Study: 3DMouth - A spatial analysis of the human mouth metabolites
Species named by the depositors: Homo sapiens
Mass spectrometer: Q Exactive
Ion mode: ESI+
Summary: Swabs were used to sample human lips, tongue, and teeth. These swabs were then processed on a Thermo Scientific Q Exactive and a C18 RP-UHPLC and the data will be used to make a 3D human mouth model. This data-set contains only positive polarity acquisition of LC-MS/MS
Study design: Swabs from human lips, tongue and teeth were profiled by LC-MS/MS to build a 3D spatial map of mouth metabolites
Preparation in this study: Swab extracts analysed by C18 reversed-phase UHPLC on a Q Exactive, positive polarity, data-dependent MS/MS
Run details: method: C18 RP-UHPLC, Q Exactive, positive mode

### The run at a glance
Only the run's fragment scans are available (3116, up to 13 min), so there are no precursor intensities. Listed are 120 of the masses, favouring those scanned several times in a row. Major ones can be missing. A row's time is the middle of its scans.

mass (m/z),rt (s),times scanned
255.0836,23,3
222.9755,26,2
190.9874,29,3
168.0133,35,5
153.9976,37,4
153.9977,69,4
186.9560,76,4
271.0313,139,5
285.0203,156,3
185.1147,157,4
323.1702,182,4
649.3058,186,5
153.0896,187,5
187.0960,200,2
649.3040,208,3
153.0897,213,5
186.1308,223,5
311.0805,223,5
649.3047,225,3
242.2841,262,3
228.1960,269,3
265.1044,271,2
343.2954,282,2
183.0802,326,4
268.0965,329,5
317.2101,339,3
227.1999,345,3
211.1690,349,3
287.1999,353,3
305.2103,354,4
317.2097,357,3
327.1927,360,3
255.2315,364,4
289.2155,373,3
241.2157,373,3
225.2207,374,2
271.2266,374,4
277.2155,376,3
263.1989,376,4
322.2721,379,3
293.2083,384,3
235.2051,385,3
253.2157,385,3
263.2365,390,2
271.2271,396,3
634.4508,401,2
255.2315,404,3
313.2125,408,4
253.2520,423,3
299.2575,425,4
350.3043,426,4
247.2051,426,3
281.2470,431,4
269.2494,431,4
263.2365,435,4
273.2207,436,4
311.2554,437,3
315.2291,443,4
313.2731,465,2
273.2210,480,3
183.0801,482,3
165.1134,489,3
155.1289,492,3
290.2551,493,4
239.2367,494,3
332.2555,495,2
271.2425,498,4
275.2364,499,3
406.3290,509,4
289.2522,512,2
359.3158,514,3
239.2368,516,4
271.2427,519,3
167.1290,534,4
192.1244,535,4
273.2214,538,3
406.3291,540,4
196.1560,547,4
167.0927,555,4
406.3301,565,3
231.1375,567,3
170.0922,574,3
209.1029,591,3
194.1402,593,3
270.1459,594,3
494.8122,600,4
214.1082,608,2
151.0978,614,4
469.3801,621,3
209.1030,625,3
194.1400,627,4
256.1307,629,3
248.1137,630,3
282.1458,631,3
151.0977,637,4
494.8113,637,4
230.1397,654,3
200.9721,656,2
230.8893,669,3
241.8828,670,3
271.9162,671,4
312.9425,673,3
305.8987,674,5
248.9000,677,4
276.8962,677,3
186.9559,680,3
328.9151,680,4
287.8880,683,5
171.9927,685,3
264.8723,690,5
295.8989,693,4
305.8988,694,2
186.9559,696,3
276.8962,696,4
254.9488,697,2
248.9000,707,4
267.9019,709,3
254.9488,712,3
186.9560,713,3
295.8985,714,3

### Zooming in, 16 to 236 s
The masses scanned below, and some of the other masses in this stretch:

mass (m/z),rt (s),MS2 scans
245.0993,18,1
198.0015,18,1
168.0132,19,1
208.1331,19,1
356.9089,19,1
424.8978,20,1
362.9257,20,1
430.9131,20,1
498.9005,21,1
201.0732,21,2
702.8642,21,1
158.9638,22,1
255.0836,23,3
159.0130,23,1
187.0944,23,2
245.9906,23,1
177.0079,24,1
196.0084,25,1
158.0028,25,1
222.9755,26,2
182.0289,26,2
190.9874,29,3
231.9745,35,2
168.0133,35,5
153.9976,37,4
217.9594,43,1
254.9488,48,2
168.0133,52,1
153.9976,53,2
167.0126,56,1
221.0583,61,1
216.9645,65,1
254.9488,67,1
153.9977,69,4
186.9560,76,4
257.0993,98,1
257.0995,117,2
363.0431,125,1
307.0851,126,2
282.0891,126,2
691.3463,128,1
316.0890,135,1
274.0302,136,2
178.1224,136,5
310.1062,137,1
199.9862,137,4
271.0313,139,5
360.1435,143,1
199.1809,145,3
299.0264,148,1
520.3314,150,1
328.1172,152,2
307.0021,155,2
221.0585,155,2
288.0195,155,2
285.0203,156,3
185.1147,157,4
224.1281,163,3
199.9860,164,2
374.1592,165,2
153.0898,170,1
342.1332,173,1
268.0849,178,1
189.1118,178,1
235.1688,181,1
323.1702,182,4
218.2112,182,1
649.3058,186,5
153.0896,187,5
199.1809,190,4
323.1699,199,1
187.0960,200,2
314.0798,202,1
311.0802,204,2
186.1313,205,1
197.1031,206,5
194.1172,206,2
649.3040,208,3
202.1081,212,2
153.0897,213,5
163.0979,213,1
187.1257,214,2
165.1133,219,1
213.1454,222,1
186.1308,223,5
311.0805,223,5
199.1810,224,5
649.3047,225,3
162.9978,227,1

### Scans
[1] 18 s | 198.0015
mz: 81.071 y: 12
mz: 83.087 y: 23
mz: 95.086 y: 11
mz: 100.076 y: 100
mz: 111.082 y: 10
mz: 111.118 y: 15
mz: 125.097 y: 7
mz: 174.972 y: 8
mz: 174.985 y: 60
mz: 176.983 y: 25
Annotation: No confident match or formula.

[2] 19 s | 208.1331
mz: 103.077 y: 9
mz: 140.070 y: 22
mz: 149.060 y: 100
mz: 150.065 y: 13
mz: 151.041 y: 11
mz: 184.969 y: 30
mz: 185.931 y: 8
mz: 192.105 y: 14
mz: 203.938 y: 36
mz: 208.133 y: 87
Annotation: Ion formula C12H18NO2+; adduct and structure open.

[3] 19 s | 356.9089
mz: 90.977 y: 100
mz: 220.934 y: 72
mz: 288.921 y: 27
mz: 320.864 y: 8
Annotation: Reads as inorganic or metal-containing ion. A better scan would help confirm this.

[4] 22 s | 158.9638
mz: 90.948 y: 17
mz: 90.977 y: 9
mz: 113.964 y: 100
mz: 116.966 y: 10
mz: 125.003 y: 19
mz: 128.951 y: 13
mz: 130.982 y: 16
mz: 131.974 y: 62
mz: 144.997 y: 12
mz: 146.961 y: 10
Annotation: Reads as salt cluster ion.

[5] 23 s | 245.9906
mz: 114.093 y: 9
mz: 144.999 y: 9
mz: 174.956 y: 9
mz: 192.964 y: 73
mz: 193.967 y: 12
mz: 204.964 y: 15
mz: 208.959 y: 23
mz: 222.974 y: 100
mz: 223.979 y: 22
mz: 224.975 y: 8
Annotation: Reads as inorganic or metal-containing ion.

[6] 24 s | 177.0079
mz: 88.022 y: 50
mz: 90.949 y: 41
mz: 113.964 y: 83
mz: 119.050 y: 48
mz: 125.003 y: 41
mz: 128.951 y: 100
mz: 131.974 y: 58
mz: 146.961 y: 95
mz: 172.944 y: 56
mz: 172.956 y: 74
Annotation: Reads as inorganic or metal-containing ion.

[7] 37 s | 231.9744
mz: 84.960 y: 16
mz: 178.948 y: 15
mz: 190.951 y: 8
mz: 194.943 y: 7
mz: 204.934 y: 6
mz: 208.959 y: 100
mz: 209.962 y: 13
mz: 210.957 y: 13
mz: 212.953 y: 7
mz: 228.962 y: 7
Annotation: Reads as inorganic or metal-containing ion.

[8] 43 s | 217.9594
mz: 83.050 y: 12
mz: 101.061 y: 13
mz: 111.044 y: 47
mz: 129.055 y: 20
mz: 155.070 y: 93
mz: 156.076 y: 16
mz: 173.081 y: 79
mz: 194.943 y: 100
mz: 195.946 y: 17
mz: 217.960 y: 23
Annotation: Reads as inorganic or metal-containing ion. A better scan would help confirm this.

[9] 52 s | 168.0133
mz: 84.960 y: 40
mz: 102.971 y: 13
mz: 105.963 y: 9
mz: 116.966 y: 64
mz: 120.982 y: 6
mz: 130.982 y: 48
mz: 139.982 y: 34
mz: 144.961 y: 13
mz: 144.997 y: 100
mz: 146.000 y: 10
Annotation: Reads as inorganic or metal-containing ion.

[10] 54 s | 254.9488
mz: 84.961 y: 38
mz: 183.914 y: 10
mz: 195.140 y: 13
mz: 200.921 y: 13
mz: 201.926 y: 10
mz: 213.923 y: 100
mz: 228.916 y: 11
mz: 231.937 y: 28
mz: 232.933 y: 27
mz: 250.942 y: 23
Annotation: Reads as inorganic or metal-containing ion.

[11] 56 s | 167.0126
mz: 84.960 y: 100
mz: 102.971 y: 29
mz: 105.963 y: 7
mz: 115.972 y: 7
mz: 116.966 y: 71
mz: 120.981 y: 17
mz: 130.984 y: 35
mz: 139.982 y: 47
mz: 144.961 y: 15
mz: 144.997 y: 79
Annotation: Reads as inorganic or metal-containing ion.

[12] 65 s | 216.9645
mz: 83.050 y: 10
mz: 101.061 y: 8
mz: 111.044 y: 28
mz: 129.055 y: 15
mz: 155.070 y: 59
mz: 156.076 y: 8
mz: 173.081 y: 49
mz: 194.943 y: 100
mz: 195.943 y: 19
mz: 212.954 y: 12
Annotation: Unknown.

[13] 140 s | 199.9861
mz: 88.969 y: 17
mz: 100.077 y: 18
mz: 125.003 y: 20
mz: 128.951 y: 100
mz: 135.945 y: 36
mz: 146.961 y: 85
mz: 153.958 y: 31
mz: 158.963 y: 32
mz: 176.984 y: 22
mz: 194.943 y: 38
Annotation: Reads as inorganic or metal-containing ion.

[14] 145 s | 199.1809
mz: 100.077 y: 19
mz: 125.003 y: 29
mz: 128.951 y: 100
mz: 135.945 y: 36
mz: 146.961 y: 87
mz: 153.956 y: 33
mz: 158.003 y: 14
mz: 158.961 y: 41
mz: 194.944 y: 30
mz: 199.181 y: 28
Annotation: Tentative composition C11H23N2O+. Another ion of the same compound would help confirm this. Much of the strong signal is not assigned to this ion.

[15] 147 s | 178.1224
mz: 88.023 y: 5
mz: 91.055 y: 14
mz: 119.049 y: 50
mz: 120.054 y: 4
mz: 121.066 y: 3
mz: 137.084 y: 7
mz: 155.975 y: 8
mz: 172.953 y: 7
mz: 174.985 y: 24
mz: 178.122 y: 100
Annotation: Ion formula C11H16NO+; adduct and structure open. A better scan would help confirm this.
Peak formulas, by exact mass:
  m/z 91.055 C7H7+ loss of C4H9NO
  m/z 119.049 C8H7O+ loss of C3H9N
  m/z 121.066 C8H9O+ loss of C3H7N
  m/z 137.084 C8H11NO+•
  m/z 178.122 C11H16NO+ precursor
Structure candidates for C11H16NO [M]+, most likely first:
  trimethyl(phenacyl)azanium, C[N+](C)(C)CC(=O)c1ccccc1 (0.14)
  [(E)-2-(4-hydroxyphenyl)ethenyl]-trimethylazanium, C[N+](C)(C)C=Cc1ccc(O)cc1 (0.04)
  trimethyl-(4-methylbenzoyl)azanium, Cc1ccc(C(=O)[N+](C)(C)C)cc1 (0.03)
  not listed (0.79)

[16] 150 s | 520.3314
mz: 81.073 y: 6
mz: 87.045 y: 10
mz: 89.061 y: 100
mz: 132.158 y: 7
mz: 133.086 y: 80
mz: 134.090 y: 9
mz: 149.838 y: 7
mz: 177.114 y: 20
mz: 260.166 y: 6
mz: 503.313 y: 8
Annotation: Tentative composition C22H50NO12+. Another ion of the same compound would help confirm this.
Peak formulas, by exact mass:
  m/z 87.045 C4H7O2+
  m/z 133.086 C6H13O3+
  m/z 177.114 C8H17O4+
  m/z 260.166 C16H22NO2+

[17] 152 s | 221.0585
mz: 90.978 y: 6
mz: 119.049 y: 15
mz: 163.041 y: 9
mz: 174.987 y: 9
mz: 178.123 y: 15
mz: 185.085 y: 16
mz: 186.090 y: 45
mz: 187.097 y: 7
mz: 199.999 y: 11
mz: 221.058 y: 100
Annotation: Ion formula C10H10ClN4+; adduct and structure open. A better scan would help confirm this.

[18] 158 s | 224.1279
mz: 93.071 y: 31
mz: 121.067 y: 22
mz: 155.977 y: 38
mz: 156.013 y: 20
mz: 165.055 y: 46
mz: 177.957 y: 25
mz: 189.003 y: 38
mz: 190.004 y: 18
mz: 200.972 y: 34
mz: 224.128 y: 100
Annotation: Tentative composition C12H18NO3+. A better scan would help confirm this. Much of the strong signal is not assigned to this ion.

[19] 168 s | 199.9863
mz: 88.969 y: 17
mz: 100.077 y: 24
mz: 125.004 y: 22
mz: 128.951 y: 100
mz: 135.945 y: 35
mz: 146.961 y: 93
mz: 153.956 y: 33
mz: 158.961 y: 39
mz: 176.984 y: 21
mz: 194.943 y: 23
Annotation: Reads as inorganic or metal-containing ion.

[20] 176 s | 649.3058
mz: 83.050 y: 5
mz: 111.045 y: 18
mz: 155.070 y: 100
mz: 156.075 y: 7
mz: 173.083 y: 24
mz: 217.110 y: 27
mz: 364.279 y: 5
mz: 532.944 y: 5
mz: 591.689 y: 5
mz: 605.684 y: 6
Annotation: Small ions: 173.083 C9H9N4+, 83.050 C5H7O+.

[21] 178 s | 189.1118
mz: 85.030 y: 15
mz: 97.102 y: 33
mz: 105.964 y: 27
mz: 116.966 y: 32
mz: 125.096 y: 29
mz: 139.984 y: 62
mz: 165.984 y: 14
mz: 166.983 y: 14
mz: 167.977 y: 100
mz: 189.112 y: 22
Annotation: Tentative composition C9H17O4+. Possibly formed in the source. Much of the strong signal is not assigned to this ion.

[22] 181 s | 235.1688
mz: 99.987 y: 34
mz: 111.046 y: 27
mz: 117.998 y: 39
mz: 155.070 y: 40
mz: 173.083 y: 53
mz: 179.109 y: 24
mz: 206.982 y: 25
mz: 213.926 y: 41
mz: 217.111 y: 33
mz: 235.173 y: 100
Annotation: No confident match or formula.

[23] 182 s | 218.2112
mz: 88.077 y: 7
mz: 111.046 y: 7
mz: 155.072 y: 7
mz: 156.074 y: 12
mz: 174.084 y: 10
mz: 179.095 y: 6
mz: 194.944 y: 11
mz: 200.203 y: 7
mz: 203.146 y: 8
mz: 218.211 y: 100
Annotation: Ion formula C12H28NO2+; adduct and structure open.

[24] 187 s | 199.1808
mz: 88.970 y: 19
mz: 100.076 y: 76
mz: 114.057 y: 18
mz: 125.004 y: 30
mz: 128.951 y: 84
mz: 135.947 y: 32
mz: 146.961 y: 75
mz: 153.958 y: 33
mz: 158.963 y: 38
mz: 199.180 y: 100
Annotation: Tentative composition C11H23N2O+. This spectrum alone may not be enough to confirm it. Much of the strong signal is not assigned to this ion.

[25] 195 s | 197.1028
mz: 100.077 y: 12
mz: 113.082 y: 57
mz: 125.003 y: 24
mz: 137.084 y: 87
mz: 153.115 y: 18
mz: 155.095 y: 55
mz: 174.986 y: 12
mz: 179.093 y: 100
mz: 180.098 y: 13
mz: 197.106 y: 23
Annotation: Tentative composition C8H13N4O2+. A better scan would help confirm this.

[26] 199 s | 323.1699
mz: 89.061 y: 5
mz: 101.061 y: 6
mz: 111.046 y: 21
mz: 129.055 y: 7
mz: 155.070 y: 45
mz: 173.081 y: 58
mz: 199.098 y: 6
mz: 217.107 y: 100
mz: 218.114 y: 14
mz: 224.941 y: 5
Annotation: Ion formula C14H27O8+; adduct and structure open.

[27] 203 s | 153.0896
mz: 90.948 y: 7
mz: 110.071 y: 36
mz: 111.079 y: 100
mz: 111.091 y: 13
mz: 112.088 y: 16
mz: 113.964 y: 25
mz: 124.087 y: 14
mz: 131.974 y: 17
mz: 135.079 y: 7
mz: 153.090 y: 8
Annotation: Reads as inorganic or metal-containing ion. A better scan would help confirm this.

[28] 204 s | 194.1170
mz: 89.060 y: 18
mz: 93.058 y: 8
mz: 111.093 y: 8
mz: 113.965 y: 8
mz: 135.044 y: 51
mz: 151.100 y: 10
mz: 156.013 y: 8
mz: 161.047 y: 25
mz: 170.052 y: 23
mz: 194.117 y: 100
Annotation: C11H16NO2+; most likely C11H15NO2 as [M+H]+. No structure assigned. A better scan would help confirm this.
Peak formulas, by exact mass:
  m/z 93.058 C6H7N+•
  m/z 135.044 C8H7O2+ loss of C3H9N
  m/z 151.100 C9H13NO+•
  m/z 194.117 C11H16NO2+ precursor

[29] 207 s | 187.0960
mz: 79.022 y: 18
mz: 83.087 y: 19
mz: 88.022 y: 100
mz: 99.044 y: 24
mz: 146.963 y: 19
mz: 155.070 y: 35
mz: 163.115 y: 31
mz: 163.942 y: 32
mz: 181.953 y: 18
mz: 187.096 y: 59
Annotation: Tentative composition C9H15O4+. Possibly formed in the source. Much of the strong signal is not assigned to this ion.

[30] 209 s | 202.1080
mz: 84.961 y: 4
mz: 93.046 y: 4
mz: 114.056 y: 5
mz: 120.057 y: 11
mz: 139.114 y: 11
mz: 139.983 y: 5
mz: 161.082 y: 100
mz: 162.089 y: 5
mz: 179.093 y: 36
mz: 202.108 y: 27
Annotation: Tentative composition C10H12N5+. A better scan would help confirm this.
Peak formulas, by exact mass:
  m/z 93.046 C5H5N2+
  m/z 120.057 C6H6N3+ loss of C4H6N2
  m/z 161.082 C8H9N4+ loss of C2H3N
  m/z 202.108 C10H12N5+ precursor

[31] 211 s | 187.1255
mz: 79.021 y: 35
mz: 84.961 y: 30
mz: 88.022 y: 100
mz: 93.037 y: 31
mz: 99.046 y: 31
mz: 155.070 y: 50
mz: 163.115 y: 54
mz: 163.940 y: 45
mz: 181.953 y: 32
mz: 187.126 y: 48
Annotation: Tentative composition C9H19N2S+. This spectrum alone may not be enough to confirm it. Much of the strong signal is not assigned to this ion.

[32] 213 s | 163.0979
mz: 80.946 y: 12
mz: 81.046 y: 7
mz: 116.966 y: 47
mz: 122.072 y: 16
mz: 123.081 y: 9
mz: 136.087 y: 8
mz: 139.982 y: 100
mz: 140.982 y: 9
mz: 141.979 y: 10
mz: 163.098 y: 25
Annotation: Tentative composition C8H11N4+. This spectrum alone may not be enough to confirm it. Much of the strong signal is not assigned to this ion.

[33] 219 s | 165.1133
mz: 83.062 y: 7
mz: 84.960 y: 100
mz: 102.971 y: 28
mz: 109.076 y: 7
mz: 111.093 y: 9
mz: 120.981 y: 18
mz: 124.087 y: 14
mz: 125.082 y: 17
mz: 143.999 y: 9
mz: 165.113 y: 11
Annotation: Tentative composition C8H13N4+. This spectrum alone may not be enough to confirm it. Much of the strong signal is not assigned to this ion.

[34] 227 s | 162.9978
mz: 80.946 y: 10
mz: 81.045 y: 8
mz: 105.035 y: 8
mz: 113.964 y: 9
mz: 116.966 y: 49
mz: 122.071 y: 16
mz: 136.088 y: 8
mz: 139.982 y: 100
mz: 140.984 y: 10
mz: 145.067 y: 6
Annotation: Reads as inorganic or metal-containing ion.

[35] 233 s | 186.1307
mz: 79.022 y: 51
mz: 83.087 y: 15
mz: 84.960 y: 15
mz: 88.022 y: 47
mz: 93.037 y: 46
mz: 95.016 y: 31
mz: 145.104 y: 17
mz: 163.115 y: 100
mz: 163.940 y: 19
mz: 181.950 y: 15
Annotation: Tentative composition C10H20NS+. Much of the strong signal is not assigned to this ion.

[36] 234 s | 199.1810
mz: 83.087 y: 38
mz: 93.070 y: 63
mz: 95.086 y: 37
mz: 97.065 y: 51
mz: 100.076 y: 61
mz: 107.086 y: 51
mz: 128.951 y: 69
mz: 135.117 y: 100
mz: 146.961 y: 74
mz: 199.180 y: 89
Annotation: Small ions: 100.076 C5H10NO+, 97.065 C6H9O+, 95.086 C7H11+.

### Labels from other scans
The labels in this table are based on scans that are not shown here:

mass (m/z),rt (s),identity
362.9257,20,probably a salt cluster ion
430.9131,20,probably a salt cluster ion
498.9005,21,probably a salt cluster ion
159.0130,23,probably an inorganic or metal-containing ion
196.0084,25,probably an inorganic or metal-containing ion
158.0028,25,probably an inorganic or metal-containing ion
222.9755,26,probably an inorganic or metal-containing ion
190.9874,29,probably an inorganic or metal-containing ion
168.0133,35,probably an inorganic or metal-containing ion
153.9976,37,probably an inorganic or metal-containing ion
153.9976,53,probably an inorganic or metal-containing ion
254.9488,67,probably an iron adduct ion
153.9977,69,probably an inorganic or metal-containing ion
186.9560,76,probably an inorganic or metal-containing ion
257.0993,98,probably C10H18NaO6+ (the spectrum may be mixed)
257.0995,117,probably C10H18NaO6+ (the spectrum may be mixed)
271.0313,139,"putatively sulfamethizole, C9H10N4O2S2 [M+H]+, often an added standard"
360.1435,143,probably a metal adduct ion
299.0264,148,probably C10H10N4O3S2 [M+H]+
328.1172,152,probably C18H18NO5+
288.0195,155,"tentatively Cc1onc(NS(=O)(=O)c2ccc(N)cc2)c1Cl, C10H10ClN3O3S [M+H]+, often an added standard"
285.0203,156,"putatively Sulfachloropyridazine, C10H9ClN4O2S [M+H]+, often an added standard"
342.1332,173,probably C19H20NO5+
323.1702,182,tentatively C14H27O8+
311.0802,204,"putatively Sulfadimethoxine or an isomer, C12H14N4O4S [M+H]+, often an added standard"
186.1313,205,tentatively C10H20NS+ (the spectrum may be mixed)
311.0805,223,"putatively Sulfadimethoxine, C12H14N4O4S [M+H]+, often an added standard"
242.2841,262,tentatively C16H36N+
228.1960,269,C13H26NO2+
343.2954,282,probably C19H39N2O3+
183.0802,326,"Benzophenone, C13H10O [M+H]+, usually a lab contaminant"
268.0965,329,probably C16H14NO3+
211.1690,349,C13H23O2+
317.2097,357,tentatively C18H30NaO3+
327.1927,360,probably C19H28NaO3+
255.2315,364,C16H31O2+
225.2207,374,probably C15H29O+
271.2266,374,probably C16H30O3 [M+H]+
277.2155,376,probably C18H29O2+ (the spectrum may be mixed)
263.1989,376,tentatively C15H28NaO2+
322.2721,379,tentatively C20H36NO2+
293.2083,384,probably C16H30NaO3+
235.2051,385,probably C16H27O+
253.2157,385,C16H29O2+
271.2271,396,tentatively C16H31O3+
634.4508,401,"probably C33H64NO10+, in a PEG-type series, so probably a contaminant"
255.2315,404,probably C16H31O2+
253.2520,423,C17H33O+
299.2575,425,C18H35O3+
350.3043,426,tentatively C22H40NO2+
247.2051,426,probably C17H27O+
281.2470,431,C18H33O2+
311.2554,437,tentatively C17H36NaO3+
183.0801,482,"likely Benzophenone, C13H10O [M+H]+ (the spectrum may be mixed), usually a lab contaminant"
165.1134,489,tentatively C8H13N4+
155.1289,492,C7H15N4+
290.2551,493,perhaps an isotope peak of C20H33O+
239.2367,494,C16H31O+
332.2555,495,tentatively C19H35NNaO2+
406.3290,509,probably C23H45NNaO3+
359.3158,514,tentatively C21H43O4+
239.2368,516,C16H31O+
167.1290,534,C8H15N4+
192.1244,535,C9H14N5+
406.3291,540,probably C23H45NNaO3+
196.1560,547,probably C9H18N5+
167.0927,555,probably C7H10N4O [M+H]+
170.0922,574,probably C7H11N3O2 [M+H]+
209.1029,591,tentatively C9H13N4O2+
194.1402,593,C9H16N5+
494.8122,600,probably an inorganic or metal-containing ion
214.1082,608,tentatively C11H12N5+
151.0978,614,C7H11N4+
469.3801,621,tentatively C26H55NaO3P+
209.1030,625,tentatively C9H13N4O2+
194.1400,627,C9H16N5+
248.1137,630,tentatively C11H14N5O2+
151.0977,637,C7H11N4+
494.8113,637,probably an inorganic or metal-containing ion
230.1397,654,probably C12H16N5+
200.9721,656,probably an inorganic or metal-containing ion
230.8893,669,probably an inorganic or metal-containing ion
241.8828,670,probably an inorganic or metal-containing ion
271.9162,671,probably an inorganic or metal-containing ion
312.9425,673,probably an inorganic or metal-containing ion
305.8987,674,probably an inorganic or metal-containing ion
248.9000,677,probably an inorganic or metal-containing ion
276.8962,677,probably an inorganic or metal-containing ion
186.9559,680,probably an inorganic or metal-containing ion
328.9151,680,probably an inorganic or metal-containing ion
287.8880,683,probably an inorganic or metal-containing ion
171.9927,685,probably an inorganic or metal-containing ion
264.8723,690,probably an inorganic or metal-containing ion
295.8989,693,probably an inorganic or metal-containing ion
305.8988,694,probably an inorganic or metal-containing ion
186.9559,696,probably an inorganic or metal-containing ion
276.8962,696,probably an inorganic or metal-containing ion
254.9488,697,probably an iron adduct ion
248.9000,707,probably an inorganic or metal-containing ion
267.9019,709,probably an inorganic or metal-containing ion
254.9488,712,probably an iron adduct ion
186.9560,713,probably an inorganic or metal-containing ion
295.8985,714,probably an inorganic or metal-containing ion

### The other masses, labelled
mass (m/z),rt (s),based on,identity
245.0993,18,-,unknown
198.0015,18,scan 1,unknown
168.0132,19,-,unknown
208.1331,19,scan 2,probably C12H18NO2+
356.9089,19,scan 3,probably an inorganic or metal-containing ion
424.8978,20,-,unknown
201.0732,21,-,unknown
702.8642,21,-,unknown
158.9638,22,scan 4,probably a salt cluster ion
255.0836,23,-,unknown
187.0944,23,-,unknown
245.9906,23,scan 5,probably an inorganic or metal-containing ion
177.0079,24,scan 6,probably an inorganic or metal-containing ion
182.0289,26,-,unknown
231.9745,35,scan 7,probably an inorganic or metal-containing ion
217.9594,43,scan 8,probably an inorganic or metal-containing ion
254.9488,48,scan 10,probably an inorganic or metal-containing ion
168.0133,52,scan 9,probably an inorganic or metal-containing ion
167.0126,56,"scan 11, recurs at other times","probably an inorganic or metal-containing ion (perhaps background, or a peak's tail)"
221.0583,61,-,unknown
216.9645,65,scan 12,unknown
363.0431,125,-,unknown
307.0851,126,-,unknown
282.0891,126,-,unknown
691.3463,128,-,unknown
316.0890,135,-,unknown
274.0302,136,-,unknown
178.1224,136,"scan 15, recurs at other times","probably C11H16NO+ (perhaps background, or a peak's tail)"
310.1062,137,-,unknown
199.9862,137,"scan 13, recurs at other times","probably an inorganic or metal-containing ion (perhaps background, or a peak's tail)"
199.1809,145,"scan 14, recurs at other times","tentatively C11H23N2O+ (the spectrum may be mixed) (perhaps background, or a peak's tail)"
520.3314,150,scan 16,tentatively C22H50NO12+
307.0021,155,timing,"probably [M+Na]+ of the molecule that gives 285.0203 (putatively Sulfachloropyridazine), often an added standard"
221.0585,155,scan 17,probably C10H10ClN4+
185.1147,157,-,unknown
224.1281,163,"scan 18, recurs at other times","tentatively C12H18NO3+ (the spectrum may be mixed) (perhaps background, or a peak's tail)"
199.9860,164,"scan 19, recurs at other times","probably an inorganic or metal-containing ion (perhaps background, or a peak's tail)"
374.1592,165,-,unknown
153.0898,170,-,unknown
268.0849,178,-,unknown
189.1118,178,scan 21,tentatively C9H17O4+ (the spectrum may be mixed)
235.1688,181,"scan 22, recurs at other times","unknown (perhaps background, or a peak's tail)"
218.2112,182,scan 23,probably C12H28NO2+
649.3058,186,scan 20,unknown
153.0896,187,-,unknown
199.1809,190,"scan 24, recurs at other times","tentatively C11H23N2O+ (the spectrum may be mixed) (perhaps background, or a peak's tail)"
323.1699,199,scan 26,probably C14H27O8+
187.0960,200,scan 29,tentatively C9H15O4+ (the spectrum may be mixed)
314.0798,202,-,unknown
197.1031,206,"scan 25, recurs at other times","tentatively C8H13N4O2+ (perhaps background, or a peak's tail)"
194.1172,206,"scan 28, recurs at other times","probably C11H15NO2 [M+H]+ (perhaps background, or a peak's tail)"
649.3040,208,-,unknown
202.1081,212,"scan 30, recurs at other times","tentatively C10H12N5+ (perhaps background, or a peak's tail)"
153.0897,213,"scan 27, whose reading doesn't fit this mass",unknown
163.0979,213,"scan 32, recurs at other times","tentatively C8H11N4+ (the spectrum may be mixed) (perhaps background, or a peak's tail)"
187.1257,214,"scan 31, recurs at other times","tentatively C9H19N2S+ (the spectrum may be mixed) (perhaps background, or a peak's tail)"
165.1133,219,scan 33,tentatively C8H13N4+ (the spectrum may be mixed)
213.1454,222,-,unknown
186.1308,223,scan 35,tentatively C10H20NS+ (the spectrum may be mixed)
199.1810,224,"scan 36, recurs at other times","unknown (perhaps background, or a peak's tail)"
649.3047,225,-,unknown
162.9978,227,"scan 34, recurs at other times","probably an inorganic or metal-containing ion (perhaps background, or a peak's tail)"
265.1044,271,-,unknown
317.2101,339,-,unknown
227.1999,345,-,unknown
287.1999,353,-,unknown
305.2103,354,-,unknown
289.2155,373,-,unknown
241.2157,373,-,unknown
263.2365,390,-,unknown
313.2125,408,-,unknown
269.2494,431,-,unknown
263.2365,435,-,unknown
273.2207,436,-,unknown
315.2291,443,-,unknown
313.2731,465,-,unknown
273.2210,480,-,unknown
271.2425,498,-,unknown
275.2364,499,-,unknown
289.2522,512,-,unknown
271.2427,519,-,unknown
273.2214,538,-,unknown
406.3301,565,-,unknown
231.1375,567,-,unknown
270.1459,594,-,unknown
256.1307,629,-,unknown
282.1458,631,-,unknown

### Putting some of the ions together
- At 156 s, 2 masses probably come from one molecule, putatively Sulfachloropyridazine (C10H9ClN4O2S), often an added standard: 285.0203 [M+H]+ and 307.0021 [M+Na]+.